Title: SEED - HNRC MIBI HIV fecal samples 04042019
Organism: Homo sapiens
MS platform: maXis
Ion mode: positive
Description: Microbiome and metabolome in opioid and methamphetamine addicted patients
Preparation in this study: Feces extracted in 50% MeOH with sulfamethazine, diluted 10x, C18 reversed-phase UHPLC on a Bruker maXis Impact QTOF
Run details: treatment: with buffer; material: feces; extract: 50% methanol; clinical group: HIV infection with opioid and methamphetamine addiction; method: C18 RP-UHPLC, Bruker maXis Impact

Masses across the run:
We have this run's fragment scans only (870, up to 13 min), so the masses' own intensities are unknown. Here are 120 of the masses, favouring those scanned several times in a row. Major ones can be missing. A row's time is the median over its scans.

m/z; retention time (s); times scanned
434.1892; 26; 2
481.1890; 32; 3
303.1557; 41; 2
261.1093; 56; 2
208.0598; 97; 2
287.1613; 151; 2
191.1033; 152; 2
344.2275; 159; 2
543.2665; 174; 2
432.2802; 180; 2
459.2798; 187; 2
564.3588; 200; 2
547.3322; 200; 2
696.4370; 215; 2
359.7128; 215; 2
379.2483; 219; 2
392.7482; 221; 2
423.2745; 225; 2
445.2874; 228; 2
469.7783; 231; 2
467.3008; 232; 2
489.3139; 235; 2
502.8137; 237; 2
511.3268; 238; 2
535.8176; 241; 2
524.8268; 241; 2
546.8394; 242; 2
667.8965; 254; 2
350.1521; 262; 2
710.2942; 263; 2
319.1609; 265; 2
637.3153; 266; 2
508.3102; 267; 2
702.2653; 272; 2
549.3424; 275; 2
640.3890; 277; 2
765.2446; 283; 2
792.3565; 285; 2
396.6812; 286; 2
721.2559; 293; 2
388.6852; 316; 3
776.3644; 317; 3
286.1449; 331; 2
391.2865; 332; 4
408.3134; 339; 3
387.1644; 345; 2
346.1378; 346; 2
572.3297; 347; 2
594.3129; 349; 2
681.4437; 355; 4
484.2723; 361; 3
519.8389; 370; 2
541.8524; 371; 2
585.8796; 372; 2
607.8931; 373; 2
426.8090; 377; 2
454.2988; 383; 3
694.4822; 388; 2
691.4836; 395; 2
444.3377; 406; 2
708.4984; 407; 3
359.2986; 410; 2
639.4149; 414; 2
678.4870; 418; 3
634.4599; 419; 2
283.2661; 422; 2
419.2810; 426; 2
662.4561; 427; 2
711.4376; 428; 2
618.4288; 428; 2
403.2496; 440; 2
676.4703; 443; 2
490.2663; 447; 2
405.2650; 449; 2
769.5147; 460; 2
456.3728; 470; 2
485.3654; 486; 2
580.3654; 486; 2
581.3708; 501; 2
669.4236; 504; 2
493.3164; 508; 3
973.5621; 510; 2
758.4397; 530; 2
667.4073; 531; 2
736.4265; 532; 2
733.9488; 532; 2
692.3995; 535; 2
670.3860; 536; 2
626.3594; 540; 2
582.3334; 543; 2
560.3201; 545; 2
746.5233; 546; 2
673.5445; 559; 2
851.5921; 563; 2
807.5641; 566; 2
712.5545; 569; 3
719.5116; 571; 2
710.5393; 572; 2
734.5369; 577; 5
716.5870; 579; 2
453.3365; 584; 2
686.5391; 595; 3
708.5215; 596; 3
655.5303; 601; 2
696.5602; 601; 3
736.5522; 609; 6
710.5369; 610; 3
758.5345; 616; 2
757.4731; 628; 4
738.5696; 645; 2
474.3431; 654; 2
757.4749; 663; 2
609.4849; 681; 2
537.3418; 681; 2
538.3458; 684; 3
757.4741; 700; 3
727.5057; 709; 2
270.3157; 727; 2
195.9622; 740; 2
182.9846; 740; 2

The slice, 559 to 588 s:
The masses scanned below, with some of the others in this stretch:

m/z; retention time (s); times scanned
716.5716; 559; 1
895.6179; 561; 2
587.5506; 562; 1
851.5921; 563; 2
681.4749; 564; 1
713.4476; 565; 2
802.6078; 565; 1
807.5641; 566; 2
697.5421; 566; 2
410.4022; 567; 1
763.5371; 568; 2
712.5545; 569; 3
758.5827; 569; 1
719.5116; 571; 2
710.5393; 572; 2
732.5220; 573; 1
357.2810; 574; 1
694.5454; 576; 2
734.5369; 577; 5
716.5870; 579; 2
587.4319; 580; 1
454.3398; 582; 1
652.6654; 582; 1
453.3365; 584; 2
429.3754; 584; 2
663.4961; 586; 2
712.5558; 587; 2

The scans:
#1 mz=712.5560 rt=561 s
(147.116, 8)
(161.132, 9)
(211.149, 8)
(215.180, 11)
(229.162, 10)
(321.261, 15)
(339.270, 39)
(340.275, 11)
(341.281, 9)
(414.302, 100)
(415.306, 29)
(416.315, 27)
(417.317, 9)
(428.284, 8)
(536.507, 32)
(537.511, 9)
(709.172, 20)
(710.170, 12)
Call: Ion C44H74NO6+, likely [M+H]+ of C44H73NO6; structure open. This scan alone may not settle the call. Estimated probability 0.76.
Assigned peaks:
- 536.507 C34H66NO3+
- 416.315 C26H42NO3+
- 414.302 C26H40NO3+
- 341.281 C24H37O+
- 339.270 C24H35O+
- 321.261 C17H37O5+
- 215.180 C16H23+
- 211.149 C16H19+
- 161.132 C12H17+
- 147.116 C11H15+
Structure candidates for C44H73NO6 [M+H]+, most likely first:
- CCCCCC=CCC=CCCCCCCCC(=O)OC1CCC2(C)C(CCC3C2CC(O)C2(C)C(C(C)CCC(=O)NCC(=O)O)CCC32)C1, p=34%
- CCCCCC=CCC=CCCCCCCCC(=O)OC1CCC2(C)C(C1)CC(O)C1C2CCC2(C)C(C(C)CCC(=O)NCC(=O)O)CCC12 (in silico), p=4%
- something else, p=62%

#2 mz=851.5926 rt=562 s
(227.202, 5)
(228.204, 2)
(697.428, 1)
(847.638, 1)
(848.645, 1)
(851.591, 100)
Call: [M+Na]+ of C46H84O12; a weak lead is CCCCCCCCCCCC(=O)OCCOCCOCCOCCOCCOCCOCCOCCOCCOCCOc1ccc(CCCCCCCC)cc1 or something close to it. This ion alone may not settle the call. Estimated probability 0.69.
Assigned peaks:
- 851.591 C46H84NaO12+ precursor
- 227.202 C14H27O2+

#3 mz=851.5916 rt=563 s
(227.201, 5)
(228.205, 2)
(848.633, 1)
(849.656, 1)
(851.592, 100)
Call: Likely CCCCCCCCCCCC(=O)OCCOCCOCCOCCOCCOCCOCCOCCOCCOCCOc1ccc(CCCCCCCC)cc1 or a close isomer (C46H84O12, [M+Na]+). This ion alone may not settle the call. Estimated probability 0.70.
Assigned peaks:
- 851.592 C46H84NaO12+ precursor
- 227.201 C14H27O2+

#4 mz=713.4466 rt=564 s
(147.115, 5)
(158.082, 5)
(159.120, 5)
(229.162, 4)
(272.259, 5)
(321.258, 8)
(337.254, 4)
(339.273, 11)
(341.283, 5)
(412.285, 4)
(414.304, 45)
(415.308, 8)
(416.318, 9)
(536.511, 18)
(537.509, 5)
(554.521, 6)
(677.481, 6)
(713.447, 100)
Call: Tentative composition C36H66NaO12+. This ion alone may not settle the call.

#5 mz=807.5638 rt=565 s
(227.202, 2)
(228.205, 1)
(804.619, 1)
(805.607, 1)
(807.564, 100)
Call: Ion formula C44H80NaO11+; adduct and structure open. This ion alone may not settle the call.

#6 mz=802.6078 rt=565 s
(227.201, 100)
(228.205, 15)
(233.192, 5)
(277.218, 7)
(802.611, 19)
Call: Likely CCCCCCCCCCCC(=O)OCCOCCOCCOCCOCCOCCOCCOCCOCCOc1ccc(CCCCCCCC)cc1 or a close isomer (C44H80O11, [M+NH4]+). This scan alone may not settle the call. Estimated probability 0.70.
Assigned peaks:
- 802.611 C44H84NO11+ precursor
- 277.218 C18H29O2+
- 233.192 C16H25O+
- 227.201 C14H27O2+

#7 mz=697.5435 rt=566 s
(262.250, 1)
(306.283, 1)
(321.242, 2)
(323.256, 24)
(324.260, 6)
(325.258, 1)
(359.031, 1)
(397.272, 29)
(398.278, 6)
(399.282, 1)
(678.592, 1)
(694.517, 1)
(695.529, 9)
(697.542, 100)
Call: Ion C42H74NaO6+, likely [M+Na]+ of C42H74O6; structure open. Estimated probability 0.80. Class: Steroids and steroid derivatives.
Assigned peaks:
- 697.542 C42H74NaO6+ precursor
- 397.272 C24H38NaO3+
Structure candidates for C42H74O6 [M+Na]+, most likely first:
- CCCCCCC(O)CCCCCCCCCCC(=O)OC1CCC2(C)C(CCC3C2CC(O)C2(C)C(C(C)CCC(=O)O)CCC32)C1 (in silico), p=14%
- CCCCCCC(O)CCCCCCCCCCC(=O)OC1CCC2(C)C(C1)CC(O)C1C2CCC2(C)C(C(C)CCC(=O)O)CCC12 (in silico), p=4%
- something else, p=82%

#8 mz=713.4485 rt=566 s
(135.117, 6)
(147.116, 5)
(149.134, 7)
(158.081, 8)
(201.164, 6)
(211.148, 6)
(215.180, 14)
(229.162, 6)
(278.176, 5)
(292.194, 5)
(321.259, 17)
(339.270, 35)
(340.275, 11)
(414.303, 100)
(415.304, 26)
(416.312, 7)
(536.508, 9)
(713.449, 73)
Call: Tentative composition C36H66NaO12+. This ion alone may not settle the call.

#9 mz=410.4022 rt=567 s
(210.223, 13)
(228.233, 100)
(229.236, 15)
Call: Ion formula C26H52NO2+; adduct and structure open. Estimated probability 0.93. Class: Fatty Acyls. This scan alone may not settle the call.
Assigned peaks:
- 228.233 C14H30NO+
- 210.223 C14H28N+

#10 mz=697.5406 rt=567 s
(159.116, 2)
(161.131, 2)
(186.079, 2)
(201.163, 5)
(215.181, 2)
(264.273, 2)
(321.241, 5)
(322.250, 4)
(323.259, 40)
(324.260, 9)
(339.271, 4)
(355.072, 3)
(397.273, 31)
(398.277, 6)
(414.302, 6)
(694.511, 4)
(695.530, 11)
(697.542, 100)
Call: Ion C42H74NaO6+, likely [M+Na]+ of C42H74O6; structure open. Estimated probability 0.78. Class: Steroids and steroid derivatives.
Assigned peaks:
- 697.542 C42H74NaO6+ precursor
- 397.273 C24H38NaO3+
- 339.271 C24H35O+
- 323.259 C20H35O3+
- 215.181 C16H23+
Structure candidates for C42H74O6 [M+Na]+, most likely first:
- CCCCCCC(O)CCCCCCCCCCC(=O)OC1CCC2(C)C(CCC3C2CC(O)C2(C)C(C(C)CCC(=O)O)CCC32)C1 (in silico), p=14%
- CCCCCCC(O)CCCCCCCCCCC(=O)OC1CCC2(C)C(C1)CC(O)C1C2CCC2(C)C(C(C)CCC(=O)O)CCC12 (in silico), p=4%
- something else, p=82%

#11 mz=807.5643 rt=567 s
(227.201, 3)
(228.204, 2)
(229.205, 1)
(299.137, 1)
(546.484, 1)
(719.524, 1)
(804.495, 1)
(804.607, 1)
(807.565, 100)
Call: Appears at about the same time as scan 6, and together they fit one molecule, C44H80O11, as [M+NH4]+ there and [M+Na]+ here. The ion is then C44H80NaO11+.

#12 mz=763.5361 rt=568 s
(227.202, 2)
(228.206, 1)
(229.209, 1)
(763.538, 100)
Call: Ion formula C42H76NaO10+; adduct and structure open. This ion alone may not settle the call.

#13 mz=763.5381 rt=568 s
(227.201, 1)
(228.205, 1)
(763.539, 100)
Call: Likely CCCCCCCCCCCC(=O)OCCOCCOCCOCCOCCOCCOCCOCCOc1ccc(CCCCCCCC)cc1 or a close isomer (C42H76O10, [M+Na]+). Estimated probability 0.72. Class: Benzene and substituted derivatives. This ion alone may not settle the call.
Assigned peaks:
- 763.539 C42H76NaO10+ precursor
- 227.201 C14H27O2+

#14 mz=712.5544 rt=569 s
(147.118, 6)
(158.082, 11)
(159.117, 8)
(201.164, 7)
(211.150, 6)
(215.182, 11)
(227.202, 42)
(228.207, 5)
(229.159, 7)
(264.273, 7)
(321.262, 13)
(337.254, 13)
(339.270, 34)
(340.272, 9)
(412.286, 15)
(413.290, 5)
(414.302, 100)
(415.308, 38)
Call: Ion C44H74NO6+, likely [M+H]+ of C44H73NO6; structure open. This scan alone may not settle the call. Estimated probability 0.79.
Assigned peaks:
- 414.302 C26H40NO3+
- 412.286 C26H38NO3+
- 339.270 C24H35O+
- 337.254 C24H33O+
- 321.262 C17H37O5+
- 229.159 C16H21O+
- 227.202 C14H27O2+
- 201.164 C15H21+
- 159.117 C12H15+
- 158.082 C7H12NO3+
Structure candidates for C44H73NO6 [M+H]+, most likely first:
- CCCCCC=CCC=CCCCCCCCC(=O)OC1CCC2(C)C(CCC3C2CC(O)C2(C)C(C(C)CCC(=O)NCC(=O)O)CCC32)C1, p=34%
- CCCCCC=CCC=CCCCCCCCC(=O)OC1CCC2(C)C(C1)CC(O)C1C2CCC2(C)C(C(C)CCC(=O)NCC(=O)O)CCC12 (in silico), p=4%
- something else, p=62%

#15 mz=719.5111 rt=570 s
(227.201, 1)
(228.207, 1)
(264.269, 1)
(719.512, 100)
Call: Ion formula C40H72NaO9+; adduct and structure open. Estimated probability 0.96. Class: Benzene and substituted derivatives. This ion alone may not settle the call.
Assigned peaks:
- 719.512 C40H72NaO9+ precursor
- 227.201 C14H27O2+

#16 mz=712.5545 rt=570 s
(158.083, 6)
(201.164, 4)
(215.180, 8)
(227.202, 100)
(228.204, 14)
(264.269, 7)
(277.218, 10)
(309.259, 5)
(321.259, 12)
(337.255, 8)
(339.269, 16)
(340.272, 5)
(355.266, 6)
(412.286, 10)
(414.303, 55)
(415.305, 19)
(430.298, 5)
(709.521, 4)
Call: Ion C44H74NO6+, likely [M+H]+ of C44H73NO6; structure open. This scan alone may not settle the call. Estimated probability 0.79.
Assigned peaks:
- 430.298 C26H40NO4+
- 414.303 C26H40NO3+
- 412.286 C26H38NO3+
- 355.266 C24H35O2+
- 339.269 C24H35O+
- 321.259 C24H33+
- 309.259 C23H33+
- 277.218 C18H29O2+
- 264.269 C18H34N+
- 227.202 C14H27O2+
- 215.180 C16H23+
- 201.164 C15H21+
Structure candidates for C44H73NO6 [M+H]+, most likely first:
- CCCCCC=CCC=CCCCCCCCC(=O)OC1CCC2(C)C(CCC3C2CC(O)C2(C)C(C(C)CCC(=O)NCC(=O)O)CCC32)C1, p=34%
- CCCCCC=CCC=CCCCCCCCC(=O)OC1CCC2(C)C(C1)CC(O)C1C2CCC2(C)C(C(C)CCC(=O)NCC(=O)O)CCC12 (in silico), p=4%
- something else, p=62%

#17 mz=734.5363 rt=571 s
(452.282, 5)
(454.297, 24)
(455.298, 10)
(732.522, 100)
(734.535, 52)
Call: Tentative composition C44H73NNaO6+. This scan alone may not settle the call.

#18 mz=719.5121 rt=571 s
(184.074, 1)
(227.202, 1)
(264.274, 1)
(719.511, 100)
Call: Tentative composition C41H72N2O6P+. Estimated probability 0.53.
Assigned peaks:
- 719.511 C41H72N2O6P+ precursor
- 227.202 C14H27O2+

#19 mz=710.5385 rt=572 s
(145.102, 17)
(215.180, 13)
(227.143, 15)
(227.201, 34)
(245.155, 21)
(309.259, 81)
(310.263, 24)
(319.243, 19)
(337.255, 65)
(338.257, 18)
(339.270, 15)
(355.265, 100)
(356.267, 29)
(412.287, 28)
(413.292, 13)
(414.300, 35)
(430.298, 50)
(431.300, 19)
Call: Ion C44H72NO6+, likely [M+H]+ of C44H71NO6; structure open. Estimated probability 0.90. Class: Steroids and steroid derivatives. This scan alone may not settle the call.
Assigned peaks:
- 430.298 C26H40NO4+
- 414.300 C26H40NO3+
- 412.287 C26H38NO3+
- 355.265 C24H35O2+
- 339.270 C24H35O+
- 319.243 C24H31+
- 309.259 C23H33+
- 245.155 C16H21O2+
- 227.201 C14H27O2+
- 227.143 C16H19O+
- 215.180 C16H23+
- 145.102 C11H13+
Structure candidates for C44H71NO6 [M+H]+, most likely first:
- CCCCCC=CCC=CCCCCCCCC(=O)OC1CCC2(C)C(CCC3C2CC(=O)C2(C)C(C(C)CCC(=O)NCC(=O)O)CCC32)C1 (in silico), p=17%
- something else, p=83%

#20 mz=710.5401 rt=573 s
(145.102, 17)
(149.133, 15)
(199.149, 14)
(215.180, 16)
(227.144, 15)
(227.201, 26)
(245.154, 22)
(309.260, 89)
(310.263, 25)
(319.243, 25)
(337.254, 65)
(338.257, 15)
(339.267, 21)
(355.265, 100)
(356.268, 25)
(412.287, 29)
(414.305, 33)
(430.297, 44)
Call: Ion C44H72NO6+, likely [M+H]+ of C44H71NO6; structure open. Estimated probability 0.88. Class: Steroids and steroid derivatives. This scan alone may not settle the call.
Assigned peaks:
- 430.297 C26H40NO4+
- 412.287 C26H38NO3+
- 355.265 C24H35O2+
- 339.267 C24H35O+
- 337.254 C24H33O+
- 319.243 C24H31+
- 309.260 C23H33+
- 245.154 C16H21O2+
- 227.201 C14H27O2+
- 227.144 C16H19O+
- 215.180 C16H23+
- 199.149 C15H19+
- 149.133 C11H17+
- 145.102 C11H13+
Structure candidates for C44H71NO6 [M+H]+, most likely first:
- CCCCCC=CCC=CCCCCCCCC(=O)OC1CCC2(C)C(CCC3C2CC(=O)C2(C)C(C(C)CCC(=O)NCC(=O)O)CCC32)C1 (in silico), p=17%
- something else, p=83%

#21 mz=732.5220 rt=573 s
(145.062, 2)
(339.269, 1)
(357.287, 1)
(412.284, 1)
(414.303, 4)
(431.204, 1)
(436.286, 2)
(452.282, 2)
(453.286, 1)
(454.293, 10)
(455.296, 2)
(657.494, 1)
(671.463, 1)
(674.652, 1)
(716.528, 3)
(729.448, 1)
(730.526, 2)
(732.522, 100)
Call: Appears at about the same time as scan 19, and the two masses fit one molecule, C44H71NO6, as [M+H]+ there and [M+Na]+ here. So this ion is probably C44H71NNaO6+.
Assigned peaks:
- 732.522 C44H71NNaO6+ precursor
- 671.463 C42H64NaO5+ (C2H7NO lost)
- 452.282 C28H38NO4+
- 414.303 C26H40NO3+
- 145.062 C8H10NaO+

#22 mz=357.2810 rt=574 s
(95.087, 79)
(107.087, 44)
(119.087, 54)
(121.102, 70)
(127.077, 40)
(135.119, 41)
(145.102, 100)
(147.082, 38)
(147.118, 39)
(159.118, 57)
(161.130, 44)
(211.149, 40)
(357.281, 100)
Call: Tentative composition C24H37O2+. Estimated probability 0.72.
Assigned peaks:
- 357.281 C24H37O2+ precursor
- 211.149 C16H19+
- 159.118 C12H15+
- 145.102 C11H13+
- 121.102 C9H13+
- 107.087 C8H11+
- 95.087 C7H11+

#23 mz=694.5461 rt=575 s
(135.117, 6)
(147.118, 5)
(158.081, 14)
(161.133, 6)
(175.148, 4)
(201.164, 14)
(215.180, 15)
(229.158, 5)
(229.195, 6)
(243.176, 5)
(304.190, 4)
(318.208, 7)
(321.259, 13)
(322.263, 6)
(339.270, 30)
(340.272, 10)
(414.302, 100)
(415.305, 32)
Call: [M+H-H2O]+ of C44H73NO6; a weak lead is CCCCCC=CCC=CCCCCCCCC(=O)OC1CCC2(C)C(CCC3C2CC(O)C2(C)C(C(C)CCC(=O)NCC(=O)O)CCC32)C1 or something close to it. This scan alone may not settle the call. Estimated probability 0.52.
Assigned peaks:
- 414.302 C26H40NO3+
- 339.270 C24H35O+
- 321.259 C24H33+
- 318.208 C19H28NO3+
- 304.190 C18H26NO3+
- 243.176 C17H23O+
- 229.195 C17H25+
- 229.158 C16H21O+
- 215.180 C16H23+
- 201.164 C15H21+
- 175.148 C13H19+
- 161.133 C12H17+
- 158.081 C7H12NO3+
- 147.118 C11H15+
- 135.117 C10H15+

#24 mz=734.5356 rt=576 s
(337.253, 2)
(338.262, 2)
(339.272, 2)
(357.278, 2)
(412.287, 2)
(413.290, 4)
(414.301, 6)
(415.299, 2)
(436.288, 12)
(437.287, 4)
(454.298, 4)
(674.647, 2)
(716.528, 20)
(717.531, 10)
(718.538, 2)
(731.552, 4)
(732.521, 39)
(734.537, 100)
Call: Tentative composition C44H73NNaO6+. Estimated probability 0.83. Class: Steroids and steroid derivatives.
Assigned peaks:
- 734.537 C44H73NNaO6+ precursor
- 716.528 C44H71NNaO5+ (H2O lost)
- 454.298 C28H40NO4+
- 436.288 C28H38NO3+
- 412.287 C26H38NO3+

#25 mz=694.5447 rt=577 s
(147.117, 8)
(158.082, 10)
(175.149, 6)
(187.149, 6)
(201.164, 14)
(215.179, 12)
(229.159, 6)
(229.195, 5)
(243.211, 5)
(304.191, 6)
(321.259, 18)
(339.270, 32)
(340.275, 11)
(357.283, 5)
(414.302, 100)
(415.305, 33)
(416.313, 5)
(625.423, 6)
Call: Low-mass fragments fit 147.117 C11H15+. Formula candidates: C44H72NO5+ 0.20.

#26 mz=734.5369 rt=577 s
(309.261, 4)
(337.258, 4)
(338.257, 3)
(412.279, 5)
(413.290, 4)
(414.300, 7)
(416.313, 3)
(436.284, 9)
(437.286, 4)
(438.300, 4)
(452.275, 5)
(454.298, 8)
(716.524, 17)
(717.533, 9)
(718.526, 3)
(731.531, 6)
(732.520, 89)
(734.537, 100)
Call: Tentative composition C44H73NNaO6+. This scan alone may not settle the call.

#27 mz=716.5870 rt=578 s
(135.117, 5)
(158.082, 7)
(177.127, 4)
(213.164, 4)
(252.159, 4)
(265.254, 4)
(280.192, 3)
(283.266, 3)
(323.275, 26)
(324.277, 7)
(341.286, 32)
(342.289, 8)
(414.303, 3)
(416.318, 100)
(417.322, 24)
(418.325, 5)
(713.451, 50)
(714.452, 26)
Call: Tentative composition C44H78NO6+. Estimated probability 0.64.
Assigned peaks:
- 416.318 C26H42NO3+
- 341.286 C24H37O+
- 323.275 C24H35+
- 265.254 C18H33O+
- 252.159 C14H22NO3+
- 158.082 C7H12NO3+
- 135.117 C10H15+
Structure candidates for C44H77NO6 [M+H]+, most likely first:
- CCCCCCC(O)CCCCCCCCCCC(=O)OC1CCC2(C)C(CCC3C2CCC2(C)C(C(C)CCC(=O)NCC(=O)O)CCC32)C1 (in silico), p=18%
- something else, p=82%

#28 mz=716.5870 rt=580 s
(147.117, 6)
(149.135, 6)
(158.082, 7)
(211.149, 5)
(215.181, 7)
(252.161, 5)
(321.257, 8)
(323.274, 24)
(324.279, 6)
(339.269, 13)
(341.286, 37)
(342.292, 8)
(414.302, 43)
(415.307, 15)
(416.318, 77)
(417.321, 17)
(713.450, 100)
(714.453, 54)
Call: Ion C44H78NO6+, likely [M+H]+ of C44H77NO6; structure open. This scan alone may not settle the call. Estimated probability 0.84.
Assigned peaks:
- 416.318 C26H42NO3+
- 414.302 C26H40NO3+
- 341.286 C24H37O+
- 339.269 C24H35O+
- 323.274 C24H35+
- 321.257 C24H33+
- 252.161 C14H22NO3+
- 215.181 C16H23+
- 211.149 C16H19+
- 158.082 C7H12NO3+
- 147.117 C11H15+
Structure candidates for C44H77NO6 [M+H]+, most likely first:
- CCCCCCC(O)CCCCCCCCCCC(=O)OC1CCC2(C)C(CCC3C2CCC2(C)C(C(C)CCC(=O)NCC(=O)O)CCC32)C1 (in silico), p=14%
- something else, p=86%

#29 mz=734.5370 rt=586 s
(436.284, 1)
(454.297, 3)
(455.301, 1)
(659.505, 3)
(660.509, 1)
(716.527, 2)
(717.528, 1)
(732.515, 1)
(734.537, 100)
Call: [M+Na]+ of C44H73NO6; a weak lead is CCCCCC=CCC=CCCCCCCCC(=O)OC1CCC2(C)C(CCC3C2CC(O)C2(C)C(C(C)CCC(=O)NCC(=O)O)CCC32)C1 or something close to it. Estimated probability 0.54. Class: Steroids and steroid derivatives.
Assigned peaks:
- 734.537 C44H73NNaO6+ precursor
- 716.527 C44H71NNaO5+ (H2O lost)
- 454.297 C28H40NO4+

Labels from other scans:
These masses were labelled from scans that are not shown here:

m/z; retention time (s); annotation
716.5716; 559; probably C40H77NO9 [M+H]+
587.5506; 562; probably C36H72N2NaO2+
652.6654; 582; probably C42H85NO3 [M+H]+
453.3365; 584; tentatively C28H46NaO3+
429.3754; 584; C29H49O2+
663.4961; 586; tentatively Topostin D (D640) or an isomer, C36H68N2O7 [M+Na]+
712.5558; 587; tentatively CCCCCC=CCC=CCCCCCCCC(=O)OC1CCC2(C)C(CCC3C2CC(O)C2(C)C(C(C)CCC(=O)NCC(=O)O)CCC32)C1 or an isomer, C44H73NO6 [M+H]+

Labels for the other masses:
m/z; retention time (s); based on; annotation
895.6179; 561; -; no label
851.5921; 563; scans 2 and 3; likely CCCCCCCCCCCC(=O)OCCOCCOCCOCCOCCOCCOCCOCCOCCOCCOc1ccc(CCCCCCCC)cc1 or an isomer, C46H84O12 [M+Na]+, usually a lab contaminant
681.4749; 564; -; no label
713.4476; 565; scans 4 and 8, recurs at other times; tentatively C36H66NaO12+ (perhaps background, or a peak's tail)
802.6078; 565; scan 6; likely CCCCCCCCCCCC(=O)OCCOCCOCCOCCOCCOCCOCCOCCOCCOc1ccc(CCCCCCCC)cc1 or an isomer, C44H80O11 [M+NH4]+, usually a lab contaminant
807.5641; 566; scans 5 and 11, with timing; probably [M+Na]+ of the molecule that gives 802.6078 (C44H80O11), usually a lab contaminant
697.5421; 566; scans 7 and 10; probably C42H74O6 [M+Na]+
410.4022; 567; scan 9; probably C26H52NO2+
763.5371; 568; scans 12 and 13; likely CCCCCCCCCCCC(=O)OCCOCCOCCOCCOCCOCCOCCOCCOc1ccc(CCCCCCCC)cc1 or an isomer, C42H76O10 [M+Na]+, usually a lab contaminant
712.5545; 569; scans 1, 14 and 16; probably C44H73NO6 [M+H]+
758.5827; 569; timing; probably [M+NH4]+ of the molecule that gives 763.5371 (C42H76O10), usually a lab contaminant
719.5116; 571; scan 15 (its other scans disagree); probably C40H72NaO9+
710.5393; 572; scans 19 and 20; probably C44H71NO6 [M+H]+
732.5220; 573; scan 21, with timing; probably [M+Na]+ of the molecule that gives 710.5393 (C44H71NO6)
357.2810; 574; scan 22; tentatively C24H37O2+
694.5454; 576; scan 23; tentatively CCCCCC=CCC=CCCCCCCCC(=O)OC1CCC2(C)C(CCC3C2CC(O)C2(C)C(C(C)CCC(=O)NCC(=O)O)CCC32)C1 or an isomer, C44H73NO6 [M+H-H2O]+
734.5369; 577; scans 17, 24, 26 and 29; tentatively CCCCCC=CCC=CCCCCCCCC(=O)OC1CCC2(C)C(CCC3C2CC(O)C2(C)C(C(C)CCC(=O)NCC(=O)O)CCC32)C1 or an isomer, C44H73NO6 [M+Na]+
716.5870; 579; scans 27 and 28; probably C44H77NO6 [M+H]+
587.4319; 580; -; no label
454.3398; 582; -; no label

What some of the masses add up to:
- At 565 s, 2 masses probably come from one molecule, likely CCCCCCCCCCCC(=O)OCCOCCOCCOCCOCCOCCOCCOCCOCCOc1ccc(CCCCCCCC)cc1 or an isomer (C44H80O11), usually a lab contaminant: 802.6078 [M+NH4]+ and 807.5641 [M+Na]+.
- At 568 s, 2 masses probably come from one molecule, likely CCCCCCCCCCCC(=O)OCCOCCOCCOCCOCCOCCOCCOCCOc1ccc(CCCCCCCC)cc1 or an isomer (C42H76O10), usually a lab contaminant: 763.5371 [M+Na]+ and 758.5827 [M+NH4]+.
- At 572 s, 2 masses probably come from one molecule, C44H71NO6: 710.5393 [M+H]+ and 732.5220 [M+Na]+.